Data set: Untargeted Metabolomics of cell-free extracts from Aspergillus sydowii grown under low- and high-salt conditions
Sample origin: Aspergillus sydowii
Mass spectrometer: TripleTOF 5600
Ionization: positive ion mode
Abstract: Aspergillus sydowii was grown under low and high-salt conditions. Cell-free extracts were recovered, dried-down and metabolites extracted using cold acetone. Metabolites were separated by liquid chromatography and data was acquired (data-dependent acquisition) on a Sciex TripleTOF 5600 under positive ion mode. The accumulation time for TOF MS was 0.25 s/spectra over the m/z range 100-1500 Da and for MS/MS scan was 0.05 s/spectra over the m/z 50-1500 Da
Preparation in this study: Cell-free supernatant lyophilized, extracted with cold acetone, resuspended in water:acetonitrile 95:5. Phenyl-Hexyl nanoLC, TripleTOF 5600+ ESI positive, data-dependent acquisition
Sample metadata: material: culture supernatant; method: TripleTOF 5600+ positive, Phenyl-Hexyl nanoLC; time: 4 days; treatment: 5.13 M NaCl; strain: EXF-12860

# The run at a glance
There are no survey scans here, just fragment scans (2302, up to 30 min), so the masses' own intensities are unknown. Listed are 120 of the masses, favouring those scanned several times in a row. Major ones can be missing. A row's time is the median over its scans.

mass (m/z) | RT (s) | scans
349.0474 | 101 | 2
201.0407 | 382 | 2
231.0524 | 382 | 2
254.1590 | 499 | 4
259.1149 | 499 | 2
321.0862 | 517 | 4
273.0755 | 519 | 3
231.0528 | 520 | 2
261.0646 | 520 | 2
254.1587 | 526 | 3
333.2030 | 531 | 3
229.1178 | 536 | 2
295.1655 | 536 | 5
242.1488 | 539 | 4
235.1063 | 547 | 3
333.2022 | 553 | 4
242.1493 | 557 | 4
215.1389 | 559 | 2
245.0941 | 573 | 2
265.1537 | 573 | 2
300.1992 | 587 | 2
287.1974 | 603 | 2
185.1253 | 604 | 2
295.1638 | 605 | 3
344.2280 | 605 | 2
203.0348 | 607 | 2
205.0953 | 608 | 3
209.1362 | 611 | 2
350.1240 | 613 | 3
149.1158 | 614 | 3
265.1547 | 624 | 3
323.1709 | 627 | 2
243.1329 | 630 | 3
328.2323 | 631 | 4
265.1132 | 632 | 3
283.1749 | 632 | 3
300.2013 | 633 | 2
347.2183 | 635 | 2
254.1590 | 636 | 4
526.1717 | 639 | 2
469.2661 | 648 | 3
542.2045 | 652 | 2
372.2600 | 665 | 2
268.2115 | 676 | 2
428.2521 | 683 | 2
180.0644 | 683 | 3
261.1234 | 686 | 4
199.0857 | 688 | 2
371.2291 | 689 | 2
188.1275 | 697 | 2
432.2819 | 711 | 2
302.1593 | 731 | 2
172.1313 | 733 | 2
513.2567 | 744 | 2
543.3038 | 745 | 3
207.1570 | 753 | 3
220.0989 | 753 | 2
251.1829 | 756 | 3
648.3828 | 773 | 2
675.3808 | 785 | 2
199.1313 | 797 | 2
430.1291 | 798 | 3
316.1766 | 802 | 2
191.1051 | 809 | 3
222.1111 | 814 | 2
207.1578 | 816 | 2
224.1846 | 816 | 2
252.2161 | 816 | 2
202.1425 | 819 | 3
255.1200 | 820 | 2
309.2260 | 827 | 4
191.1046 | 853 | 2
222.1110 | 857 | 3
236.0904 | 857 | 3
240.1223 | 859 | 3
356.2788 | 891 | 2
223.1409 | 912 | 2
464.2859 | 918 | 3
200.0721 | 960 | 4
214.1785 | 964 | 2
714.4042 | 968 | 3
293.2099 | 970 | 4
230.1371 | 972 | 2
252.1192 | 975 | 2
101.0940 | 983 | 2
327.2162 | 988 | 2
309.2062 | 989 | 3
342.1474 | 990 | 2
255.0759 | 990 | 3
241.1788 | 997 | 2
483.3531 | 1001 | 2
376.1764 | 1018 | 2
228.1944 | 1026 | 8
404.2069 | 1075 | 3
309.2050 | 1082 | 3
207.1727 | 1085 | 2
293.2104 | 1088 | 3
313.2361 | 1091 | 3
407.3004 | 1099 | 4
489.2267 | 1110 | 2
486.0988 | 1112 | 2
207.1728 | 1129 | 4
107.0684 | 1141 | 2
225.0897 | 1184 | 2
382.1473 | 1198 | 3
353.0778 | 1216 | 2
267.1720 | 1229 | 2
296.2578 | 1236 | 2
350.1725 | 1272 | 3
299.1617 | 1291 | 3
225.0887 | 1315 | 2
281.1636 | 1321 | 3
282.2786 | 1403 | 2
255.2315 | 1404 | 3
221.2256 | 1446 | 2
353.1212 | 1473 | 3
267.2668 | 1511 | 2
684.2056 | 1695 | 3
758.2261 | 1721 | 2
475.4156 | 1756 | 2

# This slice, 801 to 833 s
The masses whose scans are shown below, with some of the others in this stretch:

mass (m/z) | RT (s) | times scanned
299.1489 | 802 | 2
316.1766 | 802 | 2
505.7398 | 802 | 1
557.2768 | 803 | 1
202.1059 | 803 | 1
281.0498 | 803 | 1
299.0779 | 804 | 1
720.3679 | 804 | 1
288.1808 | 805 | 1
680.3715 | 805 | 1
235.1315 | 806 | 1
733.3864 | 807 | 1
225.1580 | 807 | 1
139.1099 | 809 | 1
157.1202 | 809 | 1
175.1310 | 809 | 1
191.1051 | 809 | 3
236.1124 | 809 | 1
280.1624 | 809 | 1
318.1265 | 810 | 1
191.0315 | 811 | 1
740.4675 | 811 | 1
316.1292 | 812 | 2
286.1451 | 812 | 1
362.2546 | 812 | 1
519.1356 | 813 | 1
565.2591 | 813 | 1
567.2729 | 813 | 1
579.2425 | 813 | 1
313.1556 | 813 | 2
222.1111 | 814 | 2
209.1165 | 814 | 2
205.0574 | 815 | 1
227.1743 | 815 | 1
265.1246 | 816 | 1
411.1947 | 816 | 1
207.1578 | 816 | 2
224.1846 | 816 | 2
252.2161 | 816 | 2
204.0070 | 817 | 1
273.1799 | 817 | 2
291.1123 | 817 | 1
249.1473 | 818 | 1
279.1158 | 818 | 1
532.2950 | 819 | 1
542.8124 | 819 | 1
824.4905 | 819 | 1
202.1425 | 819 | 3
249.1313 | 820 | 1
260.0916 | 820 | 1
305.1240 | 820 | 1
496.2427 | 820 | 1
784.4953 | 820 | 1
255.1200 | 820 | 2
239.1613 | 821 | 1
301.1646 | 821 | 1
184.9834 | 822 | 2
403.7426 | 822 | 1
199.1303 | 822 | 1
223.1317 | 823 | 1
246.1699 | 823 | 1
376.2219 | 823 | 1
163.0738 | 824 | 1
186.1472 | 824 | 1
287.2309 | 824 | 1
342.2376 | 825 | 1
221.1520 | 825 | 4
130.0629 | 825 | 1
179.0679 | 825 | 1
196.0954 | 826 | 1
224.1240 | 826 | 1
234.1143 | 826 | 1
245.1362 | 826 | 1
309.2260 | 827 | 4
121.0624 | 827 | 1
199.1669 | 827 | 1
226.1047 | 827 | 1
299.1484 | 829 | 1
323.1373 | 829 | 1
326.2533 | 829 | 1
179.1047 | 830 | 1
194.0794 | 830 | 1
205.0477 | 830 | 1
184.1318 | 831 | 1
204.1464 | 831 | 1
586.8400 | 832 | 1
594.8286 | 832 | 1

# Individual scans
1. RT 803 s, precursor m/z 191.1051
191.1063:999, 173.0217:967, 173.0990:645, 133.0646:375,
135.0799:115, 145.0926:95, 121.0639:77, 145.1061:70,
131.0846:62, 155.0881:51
Ion formula probably C12H15O2+. Another ion of the same compound would help confirm this.

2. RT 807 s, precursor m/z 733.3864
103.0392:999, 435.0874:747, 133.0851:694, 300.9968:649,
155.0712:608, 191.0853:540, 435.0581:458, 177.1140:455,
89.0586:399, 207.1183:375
Ion formula probably C32H61O18+. Confidence 0.57.
Structure candidates for C32H60O18 [M+H]+, most likely first: O=C(O)CCCCC(=O)OCCOCCOCCOCCOCCOCCOCCOCCOCCOCCOCCOCCOCC(=O)O: 38%; other: 62%
Peak assignments: 89.0586 C4H9O2+; 103.0392 C4H7O3+; 133.0851 C6H13O3+; 155.0712 C8H11O3+; 177.1140 C8H17O4+; 191.0853 C15H11+; 207.1183 C16H15+; 435.0581 C12H19O17+

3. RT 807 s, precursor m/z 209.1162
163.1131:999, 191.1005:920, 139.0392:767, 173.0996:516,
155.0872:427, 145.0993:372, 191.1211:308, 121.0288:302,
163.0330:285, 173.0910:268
Ion formula probably C12H17O3+.

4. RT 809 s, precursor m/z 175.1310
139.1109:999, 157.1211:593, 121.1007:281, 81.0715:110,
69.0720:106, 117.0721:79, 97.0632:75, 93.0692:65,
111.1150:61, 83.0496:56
C9H19O3+; most likely C9H18O3 as [M+H]+. No structure assigned. Confidence 0.73.
Peak assignments: 81.0715 C6H9+; 83.0496 C5H7O+; 93.0692 C7H9+; 97.0632 C6H9O+; 121.1007 C9H13+ (loss of 3 H2O); 139.1109 C9H15O+ (loss of 2 H2O); 157.1211 C9H17O2+ (loss of H2O)

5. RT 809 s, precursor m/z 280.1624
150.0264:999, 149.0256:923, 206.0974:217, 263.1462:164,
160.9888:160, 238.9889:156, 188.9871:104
Composition C16H23O4+; not identified further. What was isolated is the M+1 isotope of that ion.

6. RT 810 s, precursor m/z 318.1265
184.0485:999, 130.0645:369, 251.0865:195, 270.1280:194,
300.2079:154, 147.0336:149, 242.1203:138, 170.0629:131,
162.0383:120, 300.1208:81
Ion formula probably C16H18N3O4+. What was isolated is the M+2 isotope of that ion. Confidence 0.55.

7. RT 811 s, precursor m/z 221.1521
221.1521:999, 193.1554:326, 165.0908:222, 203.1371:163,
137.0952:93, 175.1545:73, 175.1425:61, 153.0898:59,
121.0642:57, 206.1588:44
Ion formula probably C12H22NaO2+. Another ion of the same compound would help confirm this. Confidence 0.89.
Peak assignments: 153.0898 C7H14NaO2+ (loss of C5H8); 165.0908 C8H14NaO2+ (loss of C4H8); 193.1554 C11H22NaO+ (loss of CO); 221.1521 precursor

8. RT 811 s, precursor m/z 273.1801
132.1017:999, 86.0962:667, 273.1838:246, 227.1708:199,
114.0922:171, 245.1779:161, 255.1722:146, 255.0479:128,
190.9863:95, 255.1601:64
C13H25N2O4+; most likely C13H24N2O4 as [M+H]+. No structure assigned. Confidence 0.76.
Peak assignments: 86.0962 C5H12N+; 114.0922 C6H12NO+; 132.1017 C6H14NO2+; 255.1722 C13H23N2O3+ (loss of H2O); 273.1838 precursor

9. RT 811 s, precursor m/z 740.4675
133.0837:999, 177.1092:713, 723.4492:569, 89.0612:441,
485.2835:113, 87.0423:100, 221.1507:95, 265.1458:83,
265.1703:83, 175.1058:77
Composition C32H70NO17+; not identified further.

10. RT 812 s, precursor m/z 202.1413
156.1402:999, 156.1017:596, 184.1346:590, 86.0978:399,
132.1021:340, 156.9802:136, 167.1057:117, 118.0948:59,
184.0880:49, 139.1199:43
C10H20NO3+; most likely C10H19NO3 as [M+H]+. No structure assigned. Confidence 0.79. Likely class: Carboxylic acids and derivatives.
Structure candidates for C10H19NO3 [M+H]+, most likely first: 3-methyl-2-(2-methylpropanoylamino)pentanoic acid, CCC(C)C(NC(=O)C(C)C)C(=O)O: 6%; C4:0 N-Acyl Leucine, CCCC(=O)NC(CC(C)C)C(=O)O: 4%; other: 90%
Peak assignments: 86.0978 C5H12N+; 132.1021 C6H14NO2+ (loss of C4H6O); 156.1017 C8H14NO2+ (loss of C2H6O); 156.1402 C9H18NO+ (loss of CH2O2); 167.1057 C10H15O2+ (loss of H2O + NH3); 184.1346 C10H18NO2+ (loss of H2O)

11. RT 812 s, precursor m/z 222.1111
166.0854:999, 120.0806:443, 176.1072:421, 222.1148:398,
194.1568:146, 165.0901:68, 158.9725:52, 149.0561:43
[M+H]+ of C12H15NO3, probably 3-phenyl-2-(propanoylamino)propanoic acid, CCC(=O)NC(Cc1ccccc1)C(=O)O. Confidence 0.72. Likely class: Carboxylic acids and derivatives.
Structure candidates for C12H15NO3 [M+H]+, most likely first: 3-phenyl-2-(propanoylamino)propanoic acid, CCC(=O)NC(Cc1ccccc1)C(=O)O: 72%; other: 28%
Peak assignments: 120.0806 C8H10N+ phenylalanine immonium; 165.0901 C10H13O2+ (loss of C2H3NO); 166.0854 C9H12NO2+ (loss of C3H4O); 176.1072 C11H14NO+ (loss of CH2O2); 222.1148 precursor

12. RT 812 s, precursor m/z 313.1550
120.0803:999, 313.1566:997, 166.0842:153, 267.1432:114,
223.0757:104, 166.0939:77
[M+H]+ of C18H20N2O3; a weak lead is Phe-Phe, NC(Cc1ccccc1)C(=O)NC(Cc1ccccc1)C(=O)O or something close to it. This scan alone may not settle the call. Confidence 0.54.
Peak assignments: 120.0803 C8H10N+; 223.0757 C15H11O2+ (loss of C3H10N2O); 313.1566 precursor

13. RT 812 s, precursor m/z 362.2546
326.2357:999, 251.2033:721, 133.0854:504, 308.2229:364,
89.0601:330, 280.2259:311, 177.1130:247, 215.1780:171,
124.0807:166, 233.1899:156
Ion formula probably C18H36NO6+. Confidence 0.62.
Structure candidates for C18H35NO6 [M+H]+, most likely first: Broussonetine F, O=C(CCCCO)CCCCCCCC(O)C1NC(CO)C(O)C1O: 10%; Broussonetine E, O=C(CCCO)CCCCCCCCC(O)C1NC(CO)C(O)C1O: 8%; other: 82%
Peak assignments: 89.0601 C4H9O2+; 133.0854 C6H13O3+; 177.1130 C8H17O4+; 215.1780 C16H23+; 233.1899 C16H25O+; 251.2033 C16H27O2+; 280.2259 C17H30NO2+; 308.2229 C18H30NO3+ (loss of 3 H2O); 326.2357 C18H32NO4+ (loss of 2 H2O)

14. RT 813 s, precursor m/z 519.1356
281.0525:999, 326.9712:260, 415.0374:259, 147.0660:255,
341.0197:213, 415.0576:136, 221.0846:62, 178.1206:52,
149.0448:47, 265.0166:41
Likely siloxane background ion. Confidence 0.95.

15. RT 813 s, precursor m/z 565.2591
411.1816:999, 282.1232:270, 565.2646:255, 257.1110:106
Ion formula probably C32H33N6O4+. Confidence 0.58.
Structure candidates for C32H32N6O4 [M+H]+, most likely first: O=C1NC(Cc2cn(C34CC5C(=O)N6CCCC6C(=O)N5C3Nc3ccccc34)c3ccccc23)C(=O)N2CCCC12 (in silico): 11%; Iso-naseseazine B, O=C1NC(Cc2c[nH]c3cc(C45CC6C(=O)N7CCCC7C(=O)N6C4Nc4ccccc45)ccc23)C(=O)N2CCCC12: 8%; other: 81%

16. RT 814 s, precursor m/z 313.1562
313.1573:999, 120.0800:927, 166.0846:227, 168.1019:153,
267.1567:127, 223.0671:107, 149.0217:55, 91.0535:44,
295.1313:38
[M+H]+ of C18H20N2O3; a weak lead is Phe-Phe, NC(Cc1ccccc1)C(=O)NC(Cc1ccccc1)C(=O)O or something close to it. Confidence 0.58. Likely class: Carboxylic acids and derivatives.
Peak assignments: 91.0535 C7H7+; 120.0800 C8H10N+; 149.0217 C8H5O3+; 166.0846 C9H12NO2+; 168.1019 C9H14NO2+; 313.1573 precursor

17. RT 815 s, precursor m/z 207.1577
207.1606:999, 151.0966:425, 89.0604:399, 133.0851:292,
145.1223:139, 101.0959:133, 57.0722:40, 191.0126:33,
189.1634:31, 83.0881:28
[M+H]+ of C10H22O4: Triethylene glycol monobutyl ether, CCCCOCCOCCOCCO. Confidence 0.94. Likely class: Organooxygen compounds.
Structure candidates for C10H22O4 [M+H]+, most likely first: Triethylene glycol monobutyl ether, CCCCOCCOCCOCCO: 94%; other: 6%
Peak assignments: 89.0604 C4H9O2+; 101.0959 C6H13O+; 133.0851 C6H13O3+ (loss of C4H10O); 145.1223 C8H17O2+ (loss of C2H6O2); 151.0966 C6H15O4+ (loss of C4H8); 207.1606 precursor

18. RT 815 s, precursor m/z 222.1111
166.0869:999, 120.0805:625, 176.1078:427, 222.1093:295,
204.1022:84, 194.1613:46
[M+H]+ of C12H15NO3, probably 3-phenyl-2-(propanoylamino)propanoic acid, CCC(=O)NC(Cc1ccccc1)C(=O)O. Confidence 0.74. Likely class: Carboxylic acids and derivatives.
Structure candidates for C12H15NO3 [M+H]+, most likely first: 3-phenyl-2-(propanoylamino)propanoic acid, CCC(=O)NC(Cc1ccccc1)C(=O)O: 74%; other: 26%
Peak assignments: 120.0805 C8H10N+ phenylalanine immonium; 166.0869 C9H12NO2+ (loss of C3H4O); 176.1078 C11H14NO+ (loss of CH2O2); 204.1022 C12H14NO2+ (loss of H2O)

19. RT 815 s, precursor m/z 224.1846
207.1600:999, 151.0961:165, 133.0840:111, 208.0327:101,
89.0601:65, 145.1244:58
Appears at about the same time as scan 17, and together they fit one molecule, C10H22O4, as [M+H]+ there and [M+NH4]+ here. That would make the ion C10H26NO4+.
Peak assignments: 89.0601 C4H9O2+; 145.1244 C8H17O2+; 151.0961 C6H15O4+ (loss of C4H11N); 207.1600 C10H23O4+ (loss of NH3)

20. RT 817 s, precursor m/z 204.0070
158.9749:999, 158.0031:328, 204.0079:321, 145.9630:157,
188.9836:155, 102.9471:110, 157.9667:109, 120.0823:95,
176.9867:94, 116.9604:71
Likely inorganic or metal-containing ion. Confidence 0.80.

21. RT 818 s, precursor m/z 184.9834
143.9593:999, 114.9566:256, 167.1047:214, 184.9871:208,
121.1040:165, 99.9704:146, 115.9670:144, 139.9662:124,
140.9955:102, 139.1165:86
Likely inorganic or metal-containing ion. Confidence 0.80.

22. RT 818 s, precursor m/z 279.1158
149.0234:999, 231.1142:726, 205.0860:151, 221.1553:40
C14H19N2O2S+; most likely C14H18N2O2S as [M+H]+. No structure assigned.

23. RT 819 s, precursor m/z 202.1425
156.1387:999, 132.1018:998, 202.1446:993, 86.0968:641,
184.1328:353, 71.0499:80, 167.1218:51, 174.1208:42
C10H20NO3+; most likely C10H19NO3 as [M+H]+. No structure assigned. Confidence 0.84. Likely class: Carboxylic acids and derivatives.
Structure candidates for C10H19NO3 [M+H]+, most likely first: 3-methyl-2-(2-methylpropanoylamino)pentanoic acid, CCC(C)C(NC(=O)C(C)C)C(=O)O: 6%; C4:0 N-Acyl Leucine, CCCC(=O)NC(CC(C)C)C(=O)O: 4%; other: 90%
Peak assignments: 71.0499 C4H7O+; 86.0968 C5H12N+; 132.1018 C6H14NO2+ (loss of C4H6O); 156.1387 C9H18NO+ (loss of CH2O2); 184.1328 C10H18NO2+ (loss of H2O); 202.1446 precursor

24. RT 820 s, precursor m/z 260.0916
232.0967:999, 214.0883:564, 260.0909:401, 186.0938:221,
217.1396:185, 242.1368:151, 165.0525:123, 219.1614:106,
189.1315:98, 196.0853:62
C14H14NO4+; most likely C14H13NO4 as [M+H]+. No structure assigned. Confidence 0.85.
Peak assignments: 186.0938 C12H12NO+ (loss of C2H2O3); 214.0883 C13H12NO2+ (loss of CH2O2); 232.0967 C13H14NO3+ (loss of CO); 260.0909 precursor

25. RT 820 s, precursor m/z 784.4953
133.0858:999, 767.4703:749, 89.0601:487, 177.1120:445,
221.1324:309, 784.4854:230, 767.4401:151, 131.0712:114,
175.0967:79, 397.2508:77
[M+NH4]+ of C34H70O18, probably HO-PEG17-OH, OCCOCCOCCOCCOCCOCCOCCOCCOCCOCCOCCOCCOCCOCCOCCOCCOCCO. Confidence 0.78. Likely class: Organooxygen compounds.
Structure candidates for C34H70O18 [M+NH4]+, most likely first: HO-PEG17-OH, OCCOCCOCCOCCOCCOCCOCCOCCOCCOCCOCCOCCOCCOCCOCCOCCOCCO: 78%; other: 22%
Peak assignments: 89.0601 C4H9O2+; 131.0712 C6H11O3+; 133.0858 C6H13O3+; 175.0967 C8H15O4+; 177.1120 C8H17O4+; 221.1324 C17H17+; 397.2508 C29H33O+; 767.4703 C34H71O18+ (loss of NH3); 784.4854 precursor

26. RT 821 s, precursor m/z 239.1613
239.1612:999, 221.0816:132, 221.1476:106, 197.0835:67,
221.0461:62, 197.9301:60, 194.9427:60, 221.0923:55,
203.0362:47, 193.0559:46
Composition C12H24NaO3+; not identified further. Another ion of the same compound would help confirm this.

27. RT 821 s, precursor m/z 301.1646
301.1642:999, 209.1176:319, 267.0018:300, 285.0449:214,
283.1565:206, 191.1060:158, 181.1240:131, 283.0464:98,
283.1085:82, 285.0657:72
Ion formula probably C15H25O6+.

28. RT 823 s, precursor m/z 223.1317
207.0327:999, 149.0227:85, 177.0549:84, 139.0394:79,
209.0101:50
C13H19O3+; most likely C13H18O3 as [M+H]+. No structure assigned. Some main peaks are unassigned, so the spectrum may be mixed.

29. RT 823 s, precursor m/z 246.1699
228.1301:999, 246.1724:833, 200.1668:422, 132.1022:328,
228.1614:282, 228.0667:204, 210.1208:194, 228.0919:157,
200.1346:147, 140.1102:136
Ion formula probably C12H24NO4+.

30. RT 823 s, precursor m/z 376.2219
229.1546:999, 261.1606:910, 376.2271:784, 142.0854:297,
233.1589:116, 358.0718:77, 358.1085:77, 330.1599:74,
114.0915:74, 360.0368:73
C20H30N3O4+; most likely C20H29N3O4 as [M+H]+. No structure assigned. Confidence 0.81.
Structure candidates for C20H29N3O4 [M+H]+, most likely first: CC(C)C(C(=O)N1CCCC1C(=O)O)N(C)C(=O)C(N)Cc1ccccc1 (in silico): 20%; other: 80%
Peak assignments: 114.0915 C6H12NO+; 142.0854 C7H12NO2+; 229.1546 C11H21N2O3+; 261.1606 C15H21N2O2+; 376.2271 precursor

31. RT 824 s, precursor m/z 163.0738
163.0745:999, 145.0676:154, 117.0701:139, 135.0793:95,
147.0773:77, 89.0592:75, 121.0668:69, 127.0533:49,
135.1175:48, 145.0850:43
Ion formula probably C10H11O2+.

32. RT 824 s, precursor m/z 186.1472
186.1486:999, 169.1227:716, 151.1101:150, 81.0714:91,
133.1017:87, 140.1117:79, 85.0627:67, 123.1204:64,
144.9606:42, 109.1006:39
Ion formula probably C10H20NO2+. Confidence 0.85.
Peak assignments: 81.0714 C6H9+; 109.1006 C8H13+ (loss of C2H7NO2); 133.1017 C10H13+ (loss of 2 H2O + NH3); 169.1227 C10H17O2+ (loss of NH3); 186.1486 precursor

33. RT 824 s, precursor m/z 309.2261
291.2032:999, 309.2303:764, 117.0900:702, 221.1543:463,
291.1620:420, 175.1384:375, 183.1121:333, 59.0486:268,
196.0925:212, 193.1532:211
Composition C15H33O6+; not identified further. This scan alone may not settle the call.

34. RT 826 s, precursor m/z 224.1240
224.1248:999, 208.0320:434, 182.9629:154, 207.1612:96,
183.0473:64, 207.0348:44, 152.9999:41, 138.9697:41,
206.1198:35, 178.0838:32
Ion formula probably C10H19NNaO3+. Another ion of the same compound would help confirm this.

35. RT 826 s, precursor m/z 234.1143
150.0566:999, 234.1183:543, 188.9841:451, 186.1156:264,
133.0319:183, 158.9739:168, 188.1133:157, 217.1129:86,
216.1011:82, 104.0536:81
Reads as calcium adduct ion (CaC10H21NONa+). Confidence 0.70.

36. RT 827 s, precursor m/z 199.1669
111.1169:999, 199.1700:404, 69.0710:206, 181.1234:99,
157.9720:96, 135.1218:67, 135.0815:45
Ion formula probably C12H23O2+. This scan alone may not settle the call. Confidence 0.72.
Structure candidates, most likely first: 1-Octen-3-yl butyrate, C=CC(CCCCC)OC(=O)CCC as [M+H]+: 9%; CC(C)C(=O)OCC(C)(C)C(O)C(C)C as [M+H-H2O]+: 3%; other: 88%
Peak assignments: 69.0710 C5H9+; 111.1169 C8H15+ (loss of C4H8O2); 199.1700 precursor

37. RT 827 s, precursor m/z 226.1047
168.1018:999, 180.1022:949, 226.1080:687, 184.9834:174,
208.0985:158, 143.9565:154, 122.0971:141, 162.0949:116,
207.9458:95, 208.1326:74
Ion formula probably C11H16NO4+. Confidence 0.57.
Peak assignments: 122.0971 C8H12N+; 168.1018 C9H14NO2+ (loss of C2H2O2); 180.1022 C10H14NO2+ (loss of CH2O2); 208.0985 C11H14NO3+ (loss of H2O); 226.1080 precursor

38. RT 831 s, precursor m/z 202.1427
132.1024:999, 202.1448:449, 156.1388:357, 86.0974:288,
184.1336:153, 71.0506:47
C10H20NO3+; most likely C10H19NO3 as [M+H]+. No structure assigned. Confidence 0.84. Likely class: Carboxylic acids and derivatives.
Structure candidates for C10H19NO3 [M+H]+, most likely first: 3-methyl-2-(2-methylpropanoylamino)pentanoic acid, CCC(C)C(NC(=O)C(C)C)C(=O)O: 6%; C4:0 N-Acyl Leucine, CCCC(=O)NC(CC(C)C)C(=O)O: 4%; other: 90%
Peak assignments: 71.0506 C4H7O+; 86.0974 C5H12N+; 132.1024 C6H14NO2+ (loss of C4H6O); 156.1388 C9H18NO+ (loss of CH2O2); 184.1336 C10H18NO2+ (loss of H2O); 202.1448 precursor

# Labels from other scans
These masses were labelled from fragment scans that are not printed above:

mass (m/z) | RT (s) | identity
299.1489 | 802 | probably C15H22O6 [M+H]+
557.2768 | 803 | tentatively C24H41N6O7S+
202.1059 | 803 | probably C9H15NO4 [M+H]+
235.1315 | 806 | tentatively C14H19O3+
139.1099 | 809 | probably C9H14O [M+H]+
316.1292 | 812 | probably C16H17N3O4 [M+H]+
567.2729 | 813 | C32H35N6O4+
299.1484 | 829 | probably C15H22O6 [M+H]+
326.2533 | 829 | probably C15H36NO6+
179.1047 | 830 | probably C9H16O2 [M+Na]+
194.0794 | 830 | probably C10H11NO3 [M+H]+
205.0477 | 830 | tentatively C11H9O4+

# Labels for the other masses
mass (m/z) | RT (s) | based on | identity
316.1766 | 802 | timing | probably [M+NH4]+ of the molecule that gives 299.1489 (C15H22O6)
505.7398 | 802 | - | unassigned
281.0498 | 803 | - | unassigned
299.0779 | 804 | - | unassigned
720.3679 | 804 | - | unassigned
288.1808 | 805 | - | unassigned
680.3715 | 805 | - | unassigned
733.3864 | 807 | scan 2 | tentatively C32H61O18+
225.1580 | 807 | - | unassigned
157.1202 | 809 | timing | probably [M+H-H2O]+ of the molecule that gives 175.1310 (C9H18O3)
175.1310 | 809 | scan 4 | probably C9H18O3 [M+H]+
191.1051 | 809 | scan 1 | tentatively C12H15O2+
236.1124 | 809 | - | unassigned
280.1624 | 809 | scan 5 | perhaps an isotope peak of C16H23O4+
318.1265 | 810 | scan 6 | perhaps an isotope peak of C16H18N3O4+
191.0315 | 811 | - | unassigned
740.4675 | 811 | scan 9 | probably C32H70NO17+, in a PEG-type series, so probably a contaminant
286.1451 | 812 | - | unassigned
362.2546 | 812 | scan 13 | tentatively C18H36NO6+
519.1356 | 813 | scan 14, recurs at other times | probably a siloxane background ion (perhaps background, or a peak's tail)
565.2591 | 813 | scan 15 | tentatively C32H33N6O4+
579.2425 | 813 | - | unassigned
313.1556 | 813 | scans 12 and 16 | tentatively Phe-Phe or an isomer, C18H20N2O3 [M+H]+
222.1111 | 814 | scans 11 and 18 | likely 3-phenyl-2-(propanoylamino)propanoic acid, C12H15NO3 [M+H]+
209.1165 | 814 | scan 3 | tentatively C12H17O3+
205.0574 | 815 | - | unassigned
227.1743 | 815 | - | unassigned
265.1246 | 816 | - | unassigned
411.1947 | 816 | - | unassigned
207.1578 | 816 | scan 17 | Triethylene glycol monobutyl ether, C10H22O4 [M+H]+, usually a lab contaminant
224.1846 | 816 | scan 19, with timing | probably [M+NH4]+ of the molecule that gives 207.1578 (Triethylene glycol monobutyl ether), usually a lab contaminant
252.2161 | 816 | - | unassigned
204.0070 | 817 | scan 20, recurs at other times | probably an inorganic or metal-containing ion (perhaps background, or a peak's tail)
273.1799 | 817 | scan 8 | probably C13H24N2O4 [M+H]+
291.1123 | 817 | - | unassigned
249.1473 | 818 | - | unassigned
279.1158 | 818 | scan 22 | probably C14H18N2O2S [M+H]+
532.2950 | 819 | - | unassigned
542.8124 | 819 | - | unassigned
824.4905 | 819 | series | likely an ethoxylated polymer, in a series with steps of C2H4O
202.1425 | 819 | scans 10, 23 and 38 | probably C10H19NO3 [M+H]+
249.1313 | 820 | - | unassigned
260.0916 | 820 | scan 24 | probably C14H13NO4 [M+H]+
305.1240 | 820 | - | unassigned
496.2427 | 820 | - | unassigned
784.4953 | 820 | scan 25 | likely HO-PEG17-OH, C34H70O18 [M+NH4]+, usually a lab contaminant
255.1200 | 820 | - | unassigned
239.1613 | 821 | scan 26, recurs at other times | probably C12H24NaO3+ (perhaps background, or a peak's tail)
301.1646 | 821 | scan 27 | tentatively C15H25O6+
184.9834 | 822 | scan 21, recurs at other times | probably an inorganic or metal-containing ion (perhaps background, or a peak's tail)
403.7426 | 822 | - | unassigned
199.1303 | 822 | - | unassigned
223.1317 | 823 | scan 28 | probably C13H18O3 [M+H]+ (the spectrum may be mixed)
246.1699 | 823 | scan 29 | tentatively C12H24NO4+
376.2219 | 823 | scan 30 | probably C20H29N3O4 [M+H]+
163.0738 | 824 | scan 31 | tentatively C10H11O2+
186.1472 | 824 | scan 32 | tentatively C10H20NO2+
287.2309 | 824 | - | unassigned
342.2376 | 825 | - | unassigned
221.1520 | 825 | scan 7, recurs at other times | tentatively C12H22NaO2+ (perhaps background, or a peak's tail)
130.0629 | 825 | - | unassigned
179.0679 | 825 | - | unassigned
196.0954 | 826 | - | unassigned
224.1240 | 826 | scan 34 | tentatively C10H19NNaO3+
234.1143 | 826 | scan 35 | probably a calcium adduct ion
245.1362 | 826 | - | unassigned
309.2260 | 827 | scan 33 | probably C15H33O6+
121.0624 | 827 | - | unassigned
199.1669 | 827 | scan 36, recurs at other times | tentatively C12H23O2+ (perhaps background, or a peak's tail)
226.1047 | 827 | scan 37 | tentatively C11H16NO4+
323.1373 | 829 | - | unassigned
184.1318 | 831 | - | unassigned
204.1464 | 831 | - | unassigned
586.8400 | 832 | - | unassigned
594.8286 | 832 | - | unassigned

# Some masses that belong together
- At 802 s, 2 masses probably come from one molecule, C15H22O6: 299.1489 [M+H]+ and 316.1766 [M+NH4]+.
- At 809 s, 2 masses probably come from one molecule, C9H18O3: 175.1310 [M+H]+ and 157.1202 [M+H-H2O]+.
- At 816 s, 2 masses probably come from one molecule, Triethylene glycol monobutyl ether (C10H22O4), usually a lab contaminant: 207.1578 [M+H]+ and 224.1846 [M+NH4]+.